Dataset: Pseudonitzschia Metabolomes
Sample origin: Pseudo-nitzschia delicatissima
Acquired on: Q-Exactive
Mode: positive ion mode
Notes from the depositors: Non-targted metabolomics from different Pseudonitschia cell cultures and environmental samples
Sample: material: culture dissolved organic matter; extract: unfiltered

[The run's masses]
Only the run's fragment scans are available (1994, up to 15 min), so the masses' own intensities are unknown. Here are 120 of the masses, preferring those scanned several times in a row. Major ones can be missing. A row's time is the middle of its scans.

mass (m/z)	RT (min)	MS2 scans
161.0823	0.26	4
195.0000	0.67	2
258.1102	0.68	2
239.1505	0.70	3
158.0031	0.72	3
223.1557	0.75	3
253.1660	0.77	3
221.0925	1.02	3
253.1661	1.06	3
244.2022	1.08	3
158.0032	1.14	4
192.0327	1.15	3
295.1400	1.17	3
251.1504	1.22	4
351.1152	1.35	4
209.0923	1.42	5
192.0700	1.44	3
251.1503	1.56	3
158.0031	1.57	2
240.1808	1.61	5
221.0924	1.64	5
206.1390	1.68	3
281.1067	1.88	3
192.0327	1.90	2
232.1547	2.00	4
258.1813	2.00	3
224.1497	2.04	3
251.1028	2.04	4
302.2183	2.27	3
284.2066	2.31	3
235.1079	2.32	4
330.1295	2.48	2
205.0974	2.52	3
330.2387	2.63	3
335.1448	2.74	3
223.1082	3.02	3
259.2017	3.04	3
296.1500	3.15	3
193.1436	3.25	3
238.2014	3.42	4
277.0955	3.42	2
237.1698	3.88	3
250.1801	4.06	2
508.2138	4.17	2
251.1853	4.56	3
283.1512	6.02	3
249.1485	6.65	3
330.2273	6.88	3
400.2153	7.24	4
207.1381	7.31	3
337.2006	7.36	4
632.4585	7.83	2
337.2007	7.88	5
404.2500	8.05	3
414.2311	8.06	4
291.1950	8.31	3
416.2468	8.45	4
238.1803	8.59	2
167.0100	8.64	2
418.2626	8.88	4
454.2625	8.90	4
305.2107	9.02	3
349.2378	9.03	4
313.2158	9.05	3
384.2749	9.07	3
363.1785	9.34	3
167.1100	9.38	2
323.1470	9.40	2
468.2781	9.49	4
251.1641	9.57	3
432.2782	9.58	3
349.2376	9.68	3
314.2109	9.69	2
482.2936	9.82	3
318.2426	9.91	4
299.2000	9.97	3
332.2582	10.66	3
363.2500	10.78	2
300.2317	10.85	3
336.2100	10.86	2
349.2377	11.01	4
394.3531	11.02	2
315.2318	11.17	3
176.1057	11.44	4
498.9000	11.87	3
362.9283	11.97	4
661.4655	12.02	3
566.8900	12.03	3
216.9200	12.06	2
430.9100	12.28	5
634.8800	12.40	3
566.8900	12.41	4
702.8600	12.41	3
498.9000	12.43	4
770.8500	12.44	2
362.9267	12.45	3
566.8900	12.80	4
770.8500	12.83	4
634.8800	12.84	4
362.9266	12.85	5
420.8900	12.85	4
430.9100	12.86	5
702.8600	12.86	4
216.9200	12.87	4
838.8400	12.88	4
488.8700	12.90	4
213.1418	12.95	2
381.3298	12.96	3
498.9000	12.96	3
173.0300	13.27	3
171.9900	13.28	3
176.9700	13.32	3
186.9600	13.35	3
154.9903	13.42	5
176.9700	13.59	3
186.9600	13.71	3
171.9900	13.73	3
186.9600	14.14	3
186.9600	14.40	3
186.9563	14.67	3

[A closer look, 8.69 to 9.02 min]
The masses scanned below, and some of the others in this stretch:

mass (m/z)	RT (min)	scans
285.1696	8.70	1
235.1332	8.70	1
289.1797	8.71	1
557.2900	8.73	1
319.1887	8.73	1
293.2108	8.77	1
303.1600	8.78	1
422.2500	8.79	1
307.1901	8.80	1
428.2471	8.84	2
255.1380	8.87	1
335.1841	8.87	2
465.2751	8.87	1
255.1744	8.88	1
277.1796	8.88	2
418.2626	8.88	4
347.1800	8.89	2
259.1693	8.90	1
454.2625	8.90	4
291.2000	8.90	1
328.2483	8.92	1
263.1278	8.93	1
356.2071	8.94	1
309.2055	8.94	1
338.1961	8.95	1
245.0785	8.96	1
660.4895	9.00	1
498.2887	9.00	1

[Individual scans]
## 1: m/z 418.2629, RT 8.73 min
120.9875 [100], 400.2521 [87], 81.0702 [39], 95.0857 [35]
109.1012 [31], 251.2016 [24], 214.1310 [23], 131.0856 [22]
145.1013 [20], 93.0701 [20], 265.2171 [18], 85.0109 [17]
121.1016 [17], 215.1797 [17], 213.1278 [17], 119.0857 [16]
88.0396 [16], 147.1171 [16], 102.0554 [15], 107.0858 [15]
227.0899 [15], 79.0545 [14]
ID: Tentative composition C21H40NO5S+. Estimated probability 0.58.
Peak formulas, by exact mass: 79.0545 = C6H7+; 81.0702 = C6H9+; 85.0109 = C4H5S+; 88.0396 = C3H6NO2+; 93.0701 = C7H9+; 95.0857 = C7H11+; 102.0554 = C4H8NO2+; 107.0858 = C8H11+; 109.1012 = C8H13+; 119.0857 = C9H11+; 121.1016 = C9H13+; 131.0856 = C10H11+; 145.1013 = C11H13+; 147.1171 = C11H15+; 213.1278 = C15H17O+; 215.1797 = C16H23+; 227.0899 = C15H15S+; 251.2016 = C16H27O2+ (C5H13NO3S lost); 265.2171 = C17H29O2+ (C4H11NO3S lost); 400.2521 = C21H38NO4S+ (H2O lost)

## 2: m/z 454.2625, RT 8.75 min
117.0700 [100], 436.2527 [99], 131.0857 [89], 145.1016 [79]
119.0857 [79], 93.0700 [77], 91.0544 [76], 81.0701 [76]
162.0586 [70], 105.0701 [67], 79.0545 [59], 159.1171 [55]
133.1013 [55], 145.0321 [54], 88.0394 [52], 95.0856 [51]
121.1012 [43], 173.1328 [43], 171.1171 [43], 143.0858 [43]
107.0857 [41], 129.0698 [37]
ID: The ion is C24H40NO5S+. Estimated probability 0.97.
Peak formulas, by exact mass: 79.0545 = C6H7+; 81.0701 = C6H9+; 88.0394 = C3H6NO2+; 91.0544 = C7H7+; 93.0700 = C7H9+; 95.0856 = C7H11+; 105.0701 = C8H9+; 107.0857 = C8H11+; 117.0700 = C9H9+; 119.0857 = C9H11+; 121.1012 = C9H13+; 129.0698 = C10H9+; 131.0857 = C10H11+; 133.1013 = C10H13+; 143.0858 = C11H11+; 145.0321 = C6H9O2S+; 145.1016 = C11H13+; 159.1171 = C12H15+; 162.0586 = C6H12NO2S+; 171.1171 = C13H15+; 173.1328 = C13H17+; 436.2527 = C24H38NO4S+ (H2O lost)

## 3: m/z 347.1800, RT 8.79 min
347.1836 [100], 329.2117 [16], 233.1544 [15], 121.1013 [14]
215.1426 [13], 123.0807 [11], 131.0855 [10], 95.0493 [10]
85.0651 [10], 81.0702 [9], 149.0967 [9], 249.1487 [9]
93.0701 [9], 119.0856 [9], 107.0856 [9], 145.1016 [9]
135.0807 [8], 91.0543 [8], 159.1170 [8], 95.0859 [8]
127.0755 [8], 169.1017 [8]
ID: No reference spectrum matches. Formula: undetermined. Small ions: 169.1017 C13H13+, 159.1170 C12H15+, 149.0967 C10H13O+, 145.1016 C11H13+, 135.0807 C9H11O+, 131.0855 C10H11+, 127.0755 C7H11O2+, 123.0807 C8H11O+, 121.1013 C9H13+, 119.0856 C9H11+, 107.0856 C8H11+, 95.0859 C7H11+, 95.0493 C6H7O+, 93.0701 C7H9+, 91.0543 C7H7+, 85.0651 C5H9O+, 81.0702 C6H9+. Commonly read as 91.0543 (benzyl or tropylium), though other structures fit.

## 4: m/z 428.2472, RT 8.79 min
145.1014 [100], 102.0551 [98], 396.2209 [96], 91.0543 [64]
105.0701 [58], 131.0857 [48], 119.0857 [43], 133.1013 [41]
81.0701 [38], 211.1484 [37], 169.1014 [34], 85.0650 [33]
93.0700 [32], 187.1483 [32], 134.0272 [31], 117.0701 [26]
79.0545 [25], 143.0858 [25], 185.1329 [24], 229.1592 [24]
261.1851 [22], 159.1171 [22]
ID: Ion C22H38NO5S+, likely [M+H]+ of C22H37NO5S; structure open. Estimated probability 0.79.
Peak formulas, by exact mass: 79.0545 = C6H7+; 81.0701 = C6H9+; 85.0650 = C5H9O+; 91.0543 = C7H7+; 93.0700 = C7H9+; 102.0551 = C4H8NO2+; 105.0701 = C8H9+; 117.0701 = C9H9+; 119.0857 = C9H11+; 131.0857 = C10H11+; 133.1013 = C10H13+; 134.0272 = C4H8NO2S+; 143.0858 = C11H11+; 145.1014 = C11H13+; 159.1171 = C12H15+; 169.1014 = C13H13+; 185.1329 = C14H17+; 187.1483 = C14H19+; 211.1484 = C16H19+; 229.1592 = C16H21O+; 261.1851 = C17H25O2+ (C5H13NO3S lost); 396.2209 = C21H34NO4S+ (CH4O lost)

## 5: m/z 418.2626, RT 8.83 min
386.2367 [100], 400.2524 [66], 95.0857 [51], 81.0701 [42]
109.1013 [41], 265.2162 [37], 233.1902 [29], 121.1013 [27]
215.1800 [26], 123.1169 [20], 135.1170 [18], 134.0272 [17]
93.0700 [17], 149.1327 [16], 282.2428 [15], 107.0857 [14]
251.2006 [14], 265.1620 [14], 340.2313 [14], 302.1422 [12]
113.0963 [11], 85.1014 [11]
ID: Ion C21H40NO5S+, likely [M+H]+ of C21H39NO5S; structure open. Estimated probability 0.98.
Peak formulas, by exact mass: 81.0701 = C6H9+; 85.1014 = C6H13+; 93.0700 = C7H9+; 95.0857 = C7H11+; 107.0857 = C8H11+; 109.1013 = C8H13+; 113.0963 = C7H13O+; 121.1013 = C9H13+; 123.1169 = C9H15+; 134.0272 = C4H8NO2S+; 135.1170 = C10H15+; 149.1327 = C11H17+; 215.1800 = C16H23+; 233.1902 = C16H25O+; 251.2006 = C16H27O2+ (C5H13NO3S lost); 265.2162 = C17H29O2+ (C4H11NO3S lost); 282.2428 = C17H32NO2+ (C4H8O3S lost); 302.1422 = C14H24NO4S+ (C7H16O lost); 340.2313 = C19H34NO2S+ (C2H6O3 lost); 386.2367 = C20H36NO4S+ (CH4O lost); 400.2524 = C21H38NO4S+ (H2O lost)

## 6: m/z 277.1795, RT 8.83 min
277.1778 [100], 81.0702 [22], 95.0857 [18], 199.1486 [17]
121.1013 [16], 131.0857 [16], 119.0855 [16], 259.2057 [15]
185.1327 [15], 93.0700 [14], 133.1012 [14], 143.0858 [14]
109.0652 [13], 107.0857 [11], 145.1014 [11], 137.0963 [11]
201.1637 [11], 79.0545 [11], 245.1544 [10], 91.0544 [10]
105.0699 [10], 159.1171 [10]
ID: Level 3: related to the [M+H-H2O]+ ion of 12,15-dihydroxy-7-methyl-8-oxabicyclo[11.3.0]hexadeca-2,10-dien-9-one, CC1CCCC=CC2CC(O)CC2C(O)C=CC(=O)O1, with +CH2 (+14.0157 Da). Ion formula C17H25O3+. The scaffold is a hypothesis.
Peak formulas, by exact mass: 79.0545 = C6H7+ (C11H18O3 lost); 81.0702 = C6H9+ (C11H16O3 lost); 91.0544 = C7H7+ (C10H18O3 lost); 93.0700 = C7H9+ (C10H16O3 lost); 95.0857 = C7H11+ (C10H14O3 lost); 105.0699 = C8H9+ (C9H16O3 lost); 107.0857 = C8H11+ (C9H14O3 lost); 109.0652 = C7H9O+ (C10H16O2 lost); 119.0855 = C9H11+ (C8H14O3 lost); 121.1013 = C9H13+ (C8H12O3 lost); 131.0857 = C10H11+ (C7H14O3 lost); 133.1012 = C10H13+ (C7H12O3 lost); 143.0858 = C11H11+ (C6H14O3 lost); 145.1014 = C11H13+ (C6H12O3 lost); 159.1171 = C12H15+ (C5H10O3 lost); 185.1327 = C14H17+ (C3H8O3 lost); 199.1486 = C15H19+ (C2H6O3 lost); 245.1544 = C16H21O2+ (CH4O lost); 277.1778 = C17H25O3+ precursor

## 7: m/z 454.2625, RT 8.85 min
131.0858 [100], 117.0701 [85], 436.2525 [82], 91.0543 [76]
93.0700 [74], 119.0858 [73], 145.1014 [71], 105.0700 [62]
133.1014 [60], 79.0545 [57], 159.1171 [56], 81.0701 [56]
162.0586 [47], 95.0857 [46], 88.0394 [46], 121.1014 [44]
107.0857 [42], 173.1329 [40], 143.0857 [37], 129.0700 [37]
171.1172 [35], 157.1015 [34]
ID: The ion is C24H40NO5S+. Estimated probability 0.97.
Peak formulas, by exact mass: 79.0545 = C6H7+; 81.0701 = C6H9+; 88.0394 = C3H6NO2+; 91.0543 = C7H7+; 93.0700 = C7H9+; 95.0857 = C7H11+; 105.0700 = C8H9+; 107.0857 = C8H11+; 117.0701 = C9H9+; 119.0858 = C9H11+; 121.1014 = C9H13+; 129.0700 = C10H9+; 131.0858 = C10H11+; 133.1014 = C10H13+; 143.0857 = C11H11+; 145.1014 = C11H13+; 157.1015 = C12H13+; 159.1171 = C12H15+; 162.0586 = C6H12NO2S+; 171.1172 = C13H15+; 173.1329 = C13H17+; 436.2525 = C24H38NO4S+ (H2O lost)

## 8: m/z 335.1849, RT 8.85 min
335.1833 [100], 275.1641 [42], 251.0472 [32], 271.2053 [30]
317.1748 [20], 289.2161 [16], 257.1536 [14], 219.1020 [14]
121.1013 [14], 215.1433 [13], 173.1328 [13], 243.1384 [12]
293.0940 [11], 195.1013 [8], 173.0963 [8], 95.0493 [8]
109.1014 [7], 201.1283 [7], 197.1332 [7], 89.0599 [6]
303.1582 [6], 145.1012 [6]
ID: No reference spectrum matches. Formula: undetermined. Mass differences fit H2O to 317.1748, CH4O to 303.1582, C2H4O2 to 275.1641, C6H10O5 to 173.1328. Small ions: 173.1328 C13H17+, 145.1012 C11H13+, 121.1013 C9H13+, 109.1014 C8H13+, 95.0493 C6H7O+, 89.0599 C4H9O2+. Commonly read as 89.0599 (polyethylene glycol unit), though other structures fit.

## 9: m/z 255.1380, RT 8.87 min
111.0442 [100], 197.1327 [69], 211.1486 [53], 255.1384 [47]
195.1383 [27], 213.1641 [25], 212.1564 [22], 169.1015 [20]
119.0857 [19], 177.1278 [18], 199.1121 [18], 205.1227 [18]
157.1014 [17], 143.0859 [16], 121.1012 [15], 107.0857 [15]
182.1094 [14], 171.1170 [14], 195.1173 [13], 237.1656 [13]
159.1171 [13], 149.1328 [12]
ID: The ion is C17H19O2+. Estimated probability 0.99.
Peak formulas, by exact mass: 107.0857 = C8H11+ (C9H8O2 lost); 111.0442 = C6H7O2+ (C11H12 lost); 119.0857 = C9H11+ (C8H8O2 lost); 121.1012 = C9H13+ (C8H6O2 lost); 143.0859 = C11H11+ (C6H8O2 lost); 157.1014 = C12H13+ (C5H6O2 lost); 159.1171 = C12H15+ (C5H4O2 lost); 169.1015 = C13H13+ (C4H6O2 lost); 171.1170 = C13H15+ (C4H4O2 lost); 182.1094 = C14H14+•; 195.1173 = C15H15+ (C2H4O2 lost); 197.1327 = C15H17+ (C2H2O2 lost); 199.1121 = C14H15O+ (C3H4O lost); 205.1227 = C13H17O2+ (C4H2 lost); 211.1486 = C16H19+ (CO2 lost); 255.1384 = C17H19O2+ precursor

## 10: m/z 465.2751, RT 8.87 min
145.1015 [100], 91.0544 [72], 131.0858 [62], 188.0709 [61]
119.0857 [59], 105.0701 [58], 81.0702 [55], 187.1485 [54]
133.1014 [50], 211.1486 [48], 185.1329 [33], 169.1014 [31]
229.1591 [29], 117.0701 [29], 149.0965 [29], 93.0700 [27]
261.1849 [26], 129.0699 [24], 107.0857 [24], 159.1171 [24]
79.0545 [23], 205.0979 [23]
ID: Tentative composition C28H37N2O4+. Estimated probability 0.65.
Peak formulas, by exact mass: 79.0545 = C6H7+; 81.0702 = C6H9+; 91.0544 = C7H7+; 93.0700 = C7H9+; 105.0701 = C8H9+; 107.0857 = C8H11+; 117.0701 = C9H9+; 119.0857 = C9H11+; 129.0699 = C10H9+; 131.0858 = C10H11+; 133.1014 = C10H13+; 145.1015 = C11H13+; 149.0965 = C10H13O+; 159.1171 = C12H15+; 169.1014 = C13H13+; 185.1329 = C14H17+; 187.1485 = C14H19+; 188.0709 = C11H10NO2+; 205.0979 = C11H13N2O2+; 211.1486 = C16H19+; 229.1591 = C16H21O+; 261.1849 = C17H25O2+

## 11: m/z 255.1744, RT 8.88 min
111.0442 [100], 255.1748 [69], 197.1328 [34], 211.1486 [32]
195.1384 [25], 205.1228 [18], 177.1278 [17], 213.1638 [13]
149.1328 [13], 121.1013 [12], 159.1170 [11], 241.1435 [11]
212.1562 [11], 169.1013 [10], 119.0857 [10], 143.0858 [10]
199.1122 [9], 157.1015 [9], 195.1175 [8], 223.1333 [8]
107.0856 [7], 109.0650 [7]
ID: Tentative composition C18H23O+. Estimated probability 0.89.
Peak formulas, by exact mass: 107.0856 = C8H11+ (C10H12O lost); 109.0650 = C7H9O+ (C11H14 lost); 119.0857 = C9H11+ (C9H12O lost); 121.1013 = C9H13+ (C9H10O lost); 143.0858 = C11H11+ (C7H12O lost); 149.1328 = C11H17+ (C7H6O lost); 157.1015 = C12H13+ (C6H10O lost); 159.1170 = C12H15+ (C6H8O lost); 169.1013 = C13H13+ (C5H10O lost); 177.1278 = C12H17O+ (C6H6 lost); 195.1175 = C15H15+ (C3H8O lost); 197.1328 = C15H17+ (C3H6O lost); 199.1122 = C14H15O+ (C4H8 lost); 211.1486 = C16H19+ (C2H4O lost); 212.1562 = C16H20+•; 213.1638 = C16H21+ (C2H2O lost); 255.1748 = C18H23O+ precursor

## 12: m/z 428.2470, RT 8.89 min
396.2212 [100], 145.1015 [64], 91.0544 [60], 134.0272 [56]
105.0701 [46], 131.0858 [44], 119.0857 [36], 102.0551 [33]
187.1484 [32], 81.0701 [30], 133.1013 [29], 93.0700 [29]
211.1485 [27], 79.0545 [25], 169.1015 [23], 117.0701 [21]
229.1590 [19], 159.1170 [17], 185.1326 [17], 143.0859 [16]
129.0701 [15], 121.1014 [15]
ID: Ion C22H38NO5S+, likely [M+H]+ of C22H37NO5S; structure open. Estimated probability 0.79.
Peak formulas, by exact mass: 79.0545 = C6H7+; 81.0701 = C6H9+; 91.0544 = C7H7+; 93.0700 = C7H9+; 102.0551 = C4H8NO2+; 105.0701 = C8H9+; 117.0701 = C9H9+; 119.0857 = C9H11+; 121.1014 = C9H13+; 129.0701 = C10H9+; 131.0858 = C10H11+; 133.1013 = C10H13+; 134.0272 = C4H8NO2S+; 143.0859 = C11H11+; 145.1015 = C11H13+; 159.1170 = C12H15+; 169.1015 = C13H13+; 185.1326 = C14H17+; 187.1484 = C14H19+; 211.1485 = C16H19+; 229.1590 = C16H21O+; 396.2212 = C21H34NO4S+ (CH4O lost)

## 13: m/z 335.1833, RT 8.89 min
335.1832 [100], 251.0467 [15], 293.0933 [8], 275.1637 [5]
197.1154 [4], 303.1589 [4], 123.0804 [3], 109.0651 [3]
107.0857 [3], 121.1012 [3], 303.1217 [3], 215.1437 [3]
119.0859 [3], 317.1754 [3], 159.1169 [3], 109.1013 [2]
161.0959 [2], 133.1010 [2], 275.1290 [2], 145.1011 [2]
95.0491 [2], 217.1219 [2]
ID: Tentative composition C17H28NaO5+. Estimated probability 0.69.
Possible structures for C17H28O5 [M+Na]+ (probability): Arteether, CCOC1OC2OC3(C)CCC4C(C)CCC(C1C)C24OO3 0.34; none of these 0.66
Peak formulas, by exact mass: 95.0491 = C6H7O+; 107.0857 = C8H11+; 109.0651 = C7H9O+; 109.1013 = C8H13+; 119.0859 = C9H11+; 121.1012 = C9H13+; 123.0804 = C8H11O+; 133.1010 = C10H13+; 145.1011 = C11H13+; 159.1169 = C12H15+; 161.0959 = C11H13O+; 197.1154 = C9H18NaO3+ (C8H10O2 lost); 215.1437 = C15H19O+; 217.1219 = C14H17O2+; 275.1637 = C17H23O3+; 335.1832 = C17H28NaO5+ precursor

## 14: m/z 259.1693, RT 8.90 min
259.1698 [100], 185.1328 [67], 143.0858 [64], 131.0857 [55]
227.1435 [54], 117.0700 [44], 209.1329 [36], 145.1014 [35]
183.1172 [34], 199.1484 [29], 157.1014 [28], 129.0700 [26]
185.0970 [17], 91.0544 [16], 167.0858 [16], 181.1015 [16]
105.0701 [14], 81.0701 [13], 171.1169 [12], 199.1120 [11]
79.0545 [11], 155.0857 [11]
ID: The ion is C17H23O2+. Estimated probability 1.00.
Peak formulas, by exact mass: 79.0545 = C6H7+ (C11H16O2 lost); 81.0701 = C6H9+ (C11H14O2 lost); 91.0544 = C7H7+ (C10H16O2 lost); 105.0701 = C8H9+ (C9H14O2 lost); 117.0700 = C9H9+ (C8H14O2 lost); 129.0700 = C10H9+ (C7H14O2 lost); 131.0857 = C10H11+ (C7H12O2 lost); 143.0858 = C11H11+ (C6H12O2 lost); 145.1014 = C11H13+ (C6H10O2 lost); 155.0857 = C12H11+ (C5H12O2 lost); 157.1014 = C12H13+ (C5H10O2 lost); 171.1169 = C13H15+ (C4H8O2 lost); 181.1015 = C14H13+; 183.1172 = C14H15+ (C3H8O2 lost); 185.0970 = C13H13O+ (C4H10O lost); 185.1328 = C14H17+ (C3H6O2 lost); 199.1120 = C14H15O+ (C3H8O lost); 199.1484 = C15H19+ (C2H4O2 lost); 209.1329 = C16H17+; 227.1435 = C16H19O+ (CH4O lost); 259.1698 = C17H23O2+ precursor

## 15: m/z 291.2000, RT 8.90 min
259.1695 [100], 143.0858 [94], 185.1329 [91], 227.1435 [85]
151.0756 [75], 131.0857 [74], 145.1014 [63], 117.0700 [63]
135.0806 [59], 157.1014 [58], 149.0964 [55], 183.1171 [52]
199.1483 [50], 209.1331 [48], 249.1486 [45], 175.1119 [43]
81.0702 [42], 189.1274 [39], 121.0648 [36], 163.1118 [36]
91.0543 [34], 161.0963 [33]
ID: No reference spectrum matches. Formula: undetermined. Small ions: 91.0543 C7H7+, 81.0702 C6H9+. Commonly read as 91.0543 (benzyl or tropylium), though other structures fit.

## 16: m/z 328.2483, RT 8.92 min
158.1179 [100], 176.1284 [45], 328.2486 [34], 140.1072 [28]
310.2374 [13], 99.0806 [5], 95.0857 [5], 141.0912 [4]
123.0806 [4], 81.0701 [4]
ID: [M+H]+ of C18H33NO4; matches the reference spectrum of CC(C)CC1NC(=O)CCCCCCCC(C)OC(=O)CC1O.
Peak formulas, by exact mass: 123.0806 = C8H11O+; 140.1072 = C8H14NO+ (C10H20O3 lost); 158.1179 = C8H16NO2+ (C10H18O2 lost); 176.1284 = C8H18NO3+ (C10H16O lost); 310.2374 = C18H32NO3+ (H2O lost); 328.2486 = C18H34NO4+ precursor

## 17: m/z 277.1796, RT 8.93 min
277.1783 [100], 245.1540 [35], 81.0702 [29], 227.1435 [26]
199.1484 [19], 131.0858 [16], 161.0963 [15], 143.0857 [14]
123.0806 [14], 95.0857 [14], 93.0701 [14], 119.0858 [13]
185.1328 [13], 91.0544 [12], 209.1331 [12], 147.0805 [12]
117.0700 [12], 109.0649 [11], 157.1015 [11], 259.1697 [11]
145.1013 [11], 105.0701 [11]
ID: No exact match. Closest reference: 12,15-dihydroxy-7-methyl-8-oxabicyclo[11.3.0]hexadeca-2,10-dien-9-one, CC1CCCC=CC2CC(O)CC2C(O)C=CC(=O)O1 ([M+H-H2O]+ 263.1642), shifted by +14.0157 (+CH2). Ion formula C17H25O3+. Treat the relationship as a lead only.
Peak formulas, by exact mass: 81.0702 = C6H9+ (C11H16O3 lost); 91.0544 = C7H7+ (C10H18O3 lost); 93.0701 = C7H9+ (C10H16O3 lost); 95.0857 = C7H11+ (C10H14O3 lost); 105.0701 = C8H9+ (C9H16O3 lost); 109.0649 = C7H9O+ (C10H16O2 lost); 117.0700 = C9H9+ (C8H16O3 lost); 119.0858 = C9H11+ (C8H14O3 lost); 131.0858 = C10H11+ (C7H14O3 lost); 143.0857 = C11H11+ (C6H14O3 lost); 145.1013 = C11H13+ (C6H12O3 lost); 147.0805 = C10H11O+ (C7H14O2 lost); 157.1015 = C12H13+ (C5H12O3 lost); 161.0963 = C11H13O+ (C6H12O2 lost); 185.1328 = C14H17+ (C3H8O3 lost); 199.1484 = C15H19+ (C2H6O3 lost); 209.1331 = C16H17+; 227.1435 = C16H19O+; 245.1540 = C16H21O2+ (CH4O lost); 259.1697 = C17H23O2+ (H2O lost); 277.1783 = C17H25O3+ precursor

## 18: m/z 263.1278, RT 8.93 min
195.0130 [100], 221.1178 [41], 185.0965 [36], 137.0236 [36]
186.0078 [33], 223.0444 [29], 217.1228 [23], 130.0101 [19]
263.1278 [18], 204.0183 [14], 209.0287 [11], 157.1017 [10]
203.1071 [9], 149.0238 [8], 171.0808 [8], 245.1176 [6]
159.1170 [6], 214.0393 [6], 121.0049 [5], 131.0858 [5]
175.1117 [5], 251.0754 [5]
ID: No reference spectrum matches. Formula: undetermined. Mass differences fit C2H2O to 221.1178, CH2O2 to 217.1228. Small ions: 159.1170 C12H15+, 157.1017 C12H13+, 131.0858 C10H11+.

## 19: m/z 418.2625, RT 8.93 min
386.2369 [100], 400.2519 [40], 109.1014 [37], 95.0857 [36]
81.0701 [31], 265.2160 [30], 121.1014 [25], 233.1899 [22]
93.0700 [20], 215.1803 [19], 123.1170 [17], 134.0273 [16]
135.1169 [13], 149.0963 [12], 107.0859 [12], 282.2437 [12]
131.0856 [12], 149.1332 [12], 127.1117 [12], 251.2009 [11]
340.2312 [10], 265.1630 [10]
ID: Ion C21H40NO5S+, likely [M+H]+ of C21H39NO5S; structure open. Estimated probability 0.98.
Peak formulas, by exact mass: 81.0701 = C6H9+; 93.0700 = C7H9+; 95.0857 = C7H11+; 107.0859 = C8H11+; 109.1014 = C8H13+; 121.1014 = C9H13+; 123.1170 = C9H15+; 127.1117 = C8H15O+; 131.0856 = C10H11+; 134.0273 = C4H8NO2S+; 135.1169 = C10H15+; 149.0963 = C10H13O+; 149.1332 = C11H17+; 215.1803 = C16H23+; 233.1899 = C16H25O+; 251.2009 = C16H27O2+ (C5H13NO3S lost); 265.2160 = C17H29O2+ (C4H11NO3S lost); 282.2437 = C17H32NO2+ (C4H8O3S lost); 340.2312 = C19H34NO2S+ (C2H6O3 lost); 386.2369 = C20H36NO4S+ (CH4O lost); 400.2519 = C21H38NO4S+ (H2O lost)

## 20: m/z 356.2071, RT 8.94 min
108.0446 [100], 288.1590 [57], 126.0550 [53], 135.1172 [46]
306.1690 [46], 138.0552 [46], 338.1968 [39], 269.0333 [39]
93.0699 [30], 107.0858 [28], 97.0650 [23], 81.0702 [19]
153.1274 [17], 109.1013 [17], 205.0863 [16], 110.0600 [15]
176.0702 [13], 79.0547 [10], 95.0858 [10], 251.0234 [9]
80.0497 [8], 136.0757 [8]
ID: The ion is C18H30NO6+. Estimated probability 1.00.
Peak formulas, by exact mass: 79.0547 = C6H7+; 80.0497 = C5H6N+; 81.0702 = C6H9+; 93.0699 = C7H9+; 95.0858 = C7H11+; 97.0650 = C6H9O+; 107.0858 = C8H11+; 108.0446 = C6H6NO+; 109.1013 = C8H13+; 110.0600 = C6H8NO+; 126.0550 = C6H8NO2+; 135.1172 = C10H15+; 136.0757 = C8H10NO+; 138.0552 = C7H8NO2+; 153.1274 = C10H17O+; 176.0702 = C10H10NO2+; 288.1590 = C17H22NO3+; 306.1690 = C17H24NO4+; 338.1968 = C18H28NO5+ (H2O lost)

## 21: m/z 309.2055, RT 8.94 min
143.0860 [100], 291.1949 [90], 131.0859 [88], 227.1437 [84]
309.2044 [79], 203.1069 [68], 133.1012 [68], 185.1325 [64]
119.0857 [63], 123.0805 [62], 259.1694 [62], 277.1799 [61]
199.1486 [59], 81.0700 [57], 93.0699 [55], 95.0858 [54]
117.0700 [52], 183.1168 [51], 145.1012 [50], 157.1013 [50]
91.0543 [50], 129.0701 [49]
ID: The ion is C18H29O4+. Estimated probability 0.97.
Peak formulas, by exact mass: 81.0700 = C6H9+; 91.0543 = C7H7+; 93.0699 = C7H9+; 95.0858 = C7H11+; 117.0700 = C9H9+ (C9H20O4 lost); 119.0857 = C9H11+ (C9H18O4 lost); 123.0805 = C8H11O+ (C10H18O3 lost); 129.0701 = C10H9+; 131.0859 = C10H11+ (C8H18O4 lost); 133.1012 = C10H13+ (C8H16O4 lost); 143.0860 = C11H11+; 145.1012 = C11H13+ (C7H16O4 lost); 157.1013 = C12H13+; 199.1486 = C15H19+; 227.1437 = C16H19O+; 259.1694 = C17H23O2+; 277.1799 = C17H25O3+ (CH4O lost); 291.1949 = C18H27O3+ (H2O lost); 309.2044 = C18H29O4+ precursor

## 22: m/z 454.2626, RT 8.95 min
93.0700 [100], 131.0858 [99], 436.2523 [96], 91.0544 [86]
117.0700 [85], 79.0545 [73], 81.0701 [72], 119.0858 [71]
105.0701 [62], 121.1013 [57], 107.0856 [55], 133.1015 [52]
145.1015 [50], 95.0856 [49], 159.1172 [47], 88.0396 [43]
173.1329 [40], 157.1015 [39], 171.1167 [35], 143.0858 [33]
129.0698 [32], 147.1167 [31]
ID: The ion is C24H40NO5S+. Estimated probability 0.97.
Peak formulas, by exact mass: 79.0545 = C6H7+; 81.0701 = C6H9+; 88.0396 = C3H6NO2+; 91.0544 = C7H7+; 93.0700 = C7H9+; 95.0856 = C7H11+; 105.0701 = C8H9+; 107.0856 = C8H11+; 117.0700 = C9H9+; 119.0858 = C9H11+; 121.1013 = C9H13+; 129.0698 = C10H9+; 131.0858 = C10H11+; 133.1015 = C10H13+; 143.0858 = C11H11+; 145.1015 = C11H13+; 147.1167 = C11H15+; 157.1015 = C12H13+; 159.1172 = C12H15+; 171.1167 = C13H15+; 173.1329 = C13H17+; 436.2523 = C24H38NO4S+ (H2O lost)

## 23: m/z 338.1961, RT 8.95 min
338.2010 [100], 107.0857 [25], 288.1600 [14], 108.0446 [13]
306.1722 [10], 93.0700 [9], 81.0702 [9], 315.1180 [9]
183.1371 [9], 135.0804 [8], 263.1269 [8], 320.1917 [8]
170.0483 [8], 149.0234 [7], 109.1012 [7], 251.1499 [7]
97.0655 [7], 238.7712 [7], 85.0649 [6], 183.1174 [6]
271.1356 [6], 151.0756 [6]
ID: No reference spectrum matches. Formula candidates: C18H28NO5+ 0.41. Small ions: 135.0804 C9H11O+, 109.1012 C8H13+, 108.0446 C6H6NO+, 107.0857 C8H11+, 97.0655 C6H9O+, 93.0700 C7H9+, 85.0649 C5H9O+, 81.0702 C6H9+.

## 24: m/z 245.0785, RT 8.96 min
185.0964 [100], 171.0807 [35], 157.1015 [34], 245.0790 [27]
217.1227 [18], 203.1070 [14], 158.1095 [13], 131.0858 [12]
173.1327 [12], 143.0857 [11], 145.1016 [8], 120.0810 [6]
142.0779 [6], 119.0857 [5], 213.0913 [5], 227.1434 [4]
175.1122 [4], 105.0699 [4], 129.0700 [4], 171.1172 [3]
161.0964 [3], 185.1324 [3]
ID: Ion C12H14NaO4+, likely [M+Na]+ of C12H14O4; structure open.

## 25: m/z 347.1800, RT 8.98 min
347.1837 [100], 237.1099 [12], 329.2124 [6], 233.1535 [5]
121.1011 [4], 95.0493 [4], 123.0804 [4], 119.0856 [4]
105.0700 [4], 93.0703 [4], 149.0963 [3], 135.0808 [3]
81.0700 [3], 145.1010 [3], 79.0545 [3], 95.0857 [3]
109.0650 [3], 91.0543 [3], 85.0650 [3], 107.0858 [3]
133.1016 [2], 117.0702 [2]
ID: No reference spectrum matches. Formula: undetermined. Small ions: 149.0963 C10H13O+, 145.1010 C11H13+, 135.0808 C9H11O+, 133.1016 C10H13+, 123.0804 C8H11O+, 121.1011 C9H13+, 119.0856 C9H11+, 117.0702 C9H9+, 109.0650 C7H9O+, 107.0858 C8H11+, 105.0700 C8H9+, 95.0857 C7H11+, 95.0493 C6H7O+, 93.0703 C7H9+, 91.0543 C7H7+, 85.0650 C5H9O+, 81.0700 C6H9+, 79.0545 C6H7+. Commonly read as 91.0543 (benzyl or tropylium), though other structures fit.

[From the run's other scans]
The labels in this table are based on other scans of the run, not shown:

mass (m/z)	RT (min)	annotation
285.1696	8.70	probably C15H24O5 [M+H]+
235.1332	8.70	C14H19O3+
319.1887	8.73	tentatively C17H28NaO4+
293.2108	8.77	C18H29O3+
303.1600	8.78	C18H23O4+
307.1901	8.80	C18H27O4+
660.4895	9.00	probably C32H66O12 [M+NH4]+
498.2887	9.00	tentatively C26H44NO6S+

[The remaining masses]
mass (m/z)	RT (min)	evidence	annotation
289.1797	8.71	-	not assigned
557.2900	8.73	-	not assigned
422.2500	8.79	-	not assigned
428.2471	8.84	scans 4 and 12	probably C22H37NO5S [M+H]+
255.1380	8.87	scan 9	C17H19O2+
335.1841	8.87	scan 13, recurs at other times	tentatively C17H28NaO5+ (perhaps background, or a peak's tail)
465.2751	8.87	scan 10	tentatively C28H37N2O4+
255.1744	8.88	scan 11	tentatively C18H23O+
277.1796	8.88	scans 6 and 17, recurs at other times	C17H25O3+ (perhaps background, or a peak's tail)
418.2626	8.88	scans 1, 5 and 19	probably C21H39NO5S [M+H]+
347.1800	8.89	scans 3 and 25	not assigned
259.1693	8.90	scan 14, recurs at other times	C17H23O2+ (perhaps background, or a peak's tail)
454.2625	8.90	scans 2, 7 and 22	C24H40NO5S+
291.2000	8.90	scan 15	not assigned
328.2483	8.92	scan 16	putatively CC(C)CC1NC(=O)CCCCCCCC(C)OC(=O)CC1O, C18H33NO4 [M+H]+
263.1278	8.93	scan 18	not assigned
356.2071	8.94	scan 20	C18H30NO6+
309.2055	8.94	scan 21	C18H29O4+
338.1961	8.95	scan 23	not assigned
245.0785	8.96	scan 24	probably C12H14O4 [M+Na]+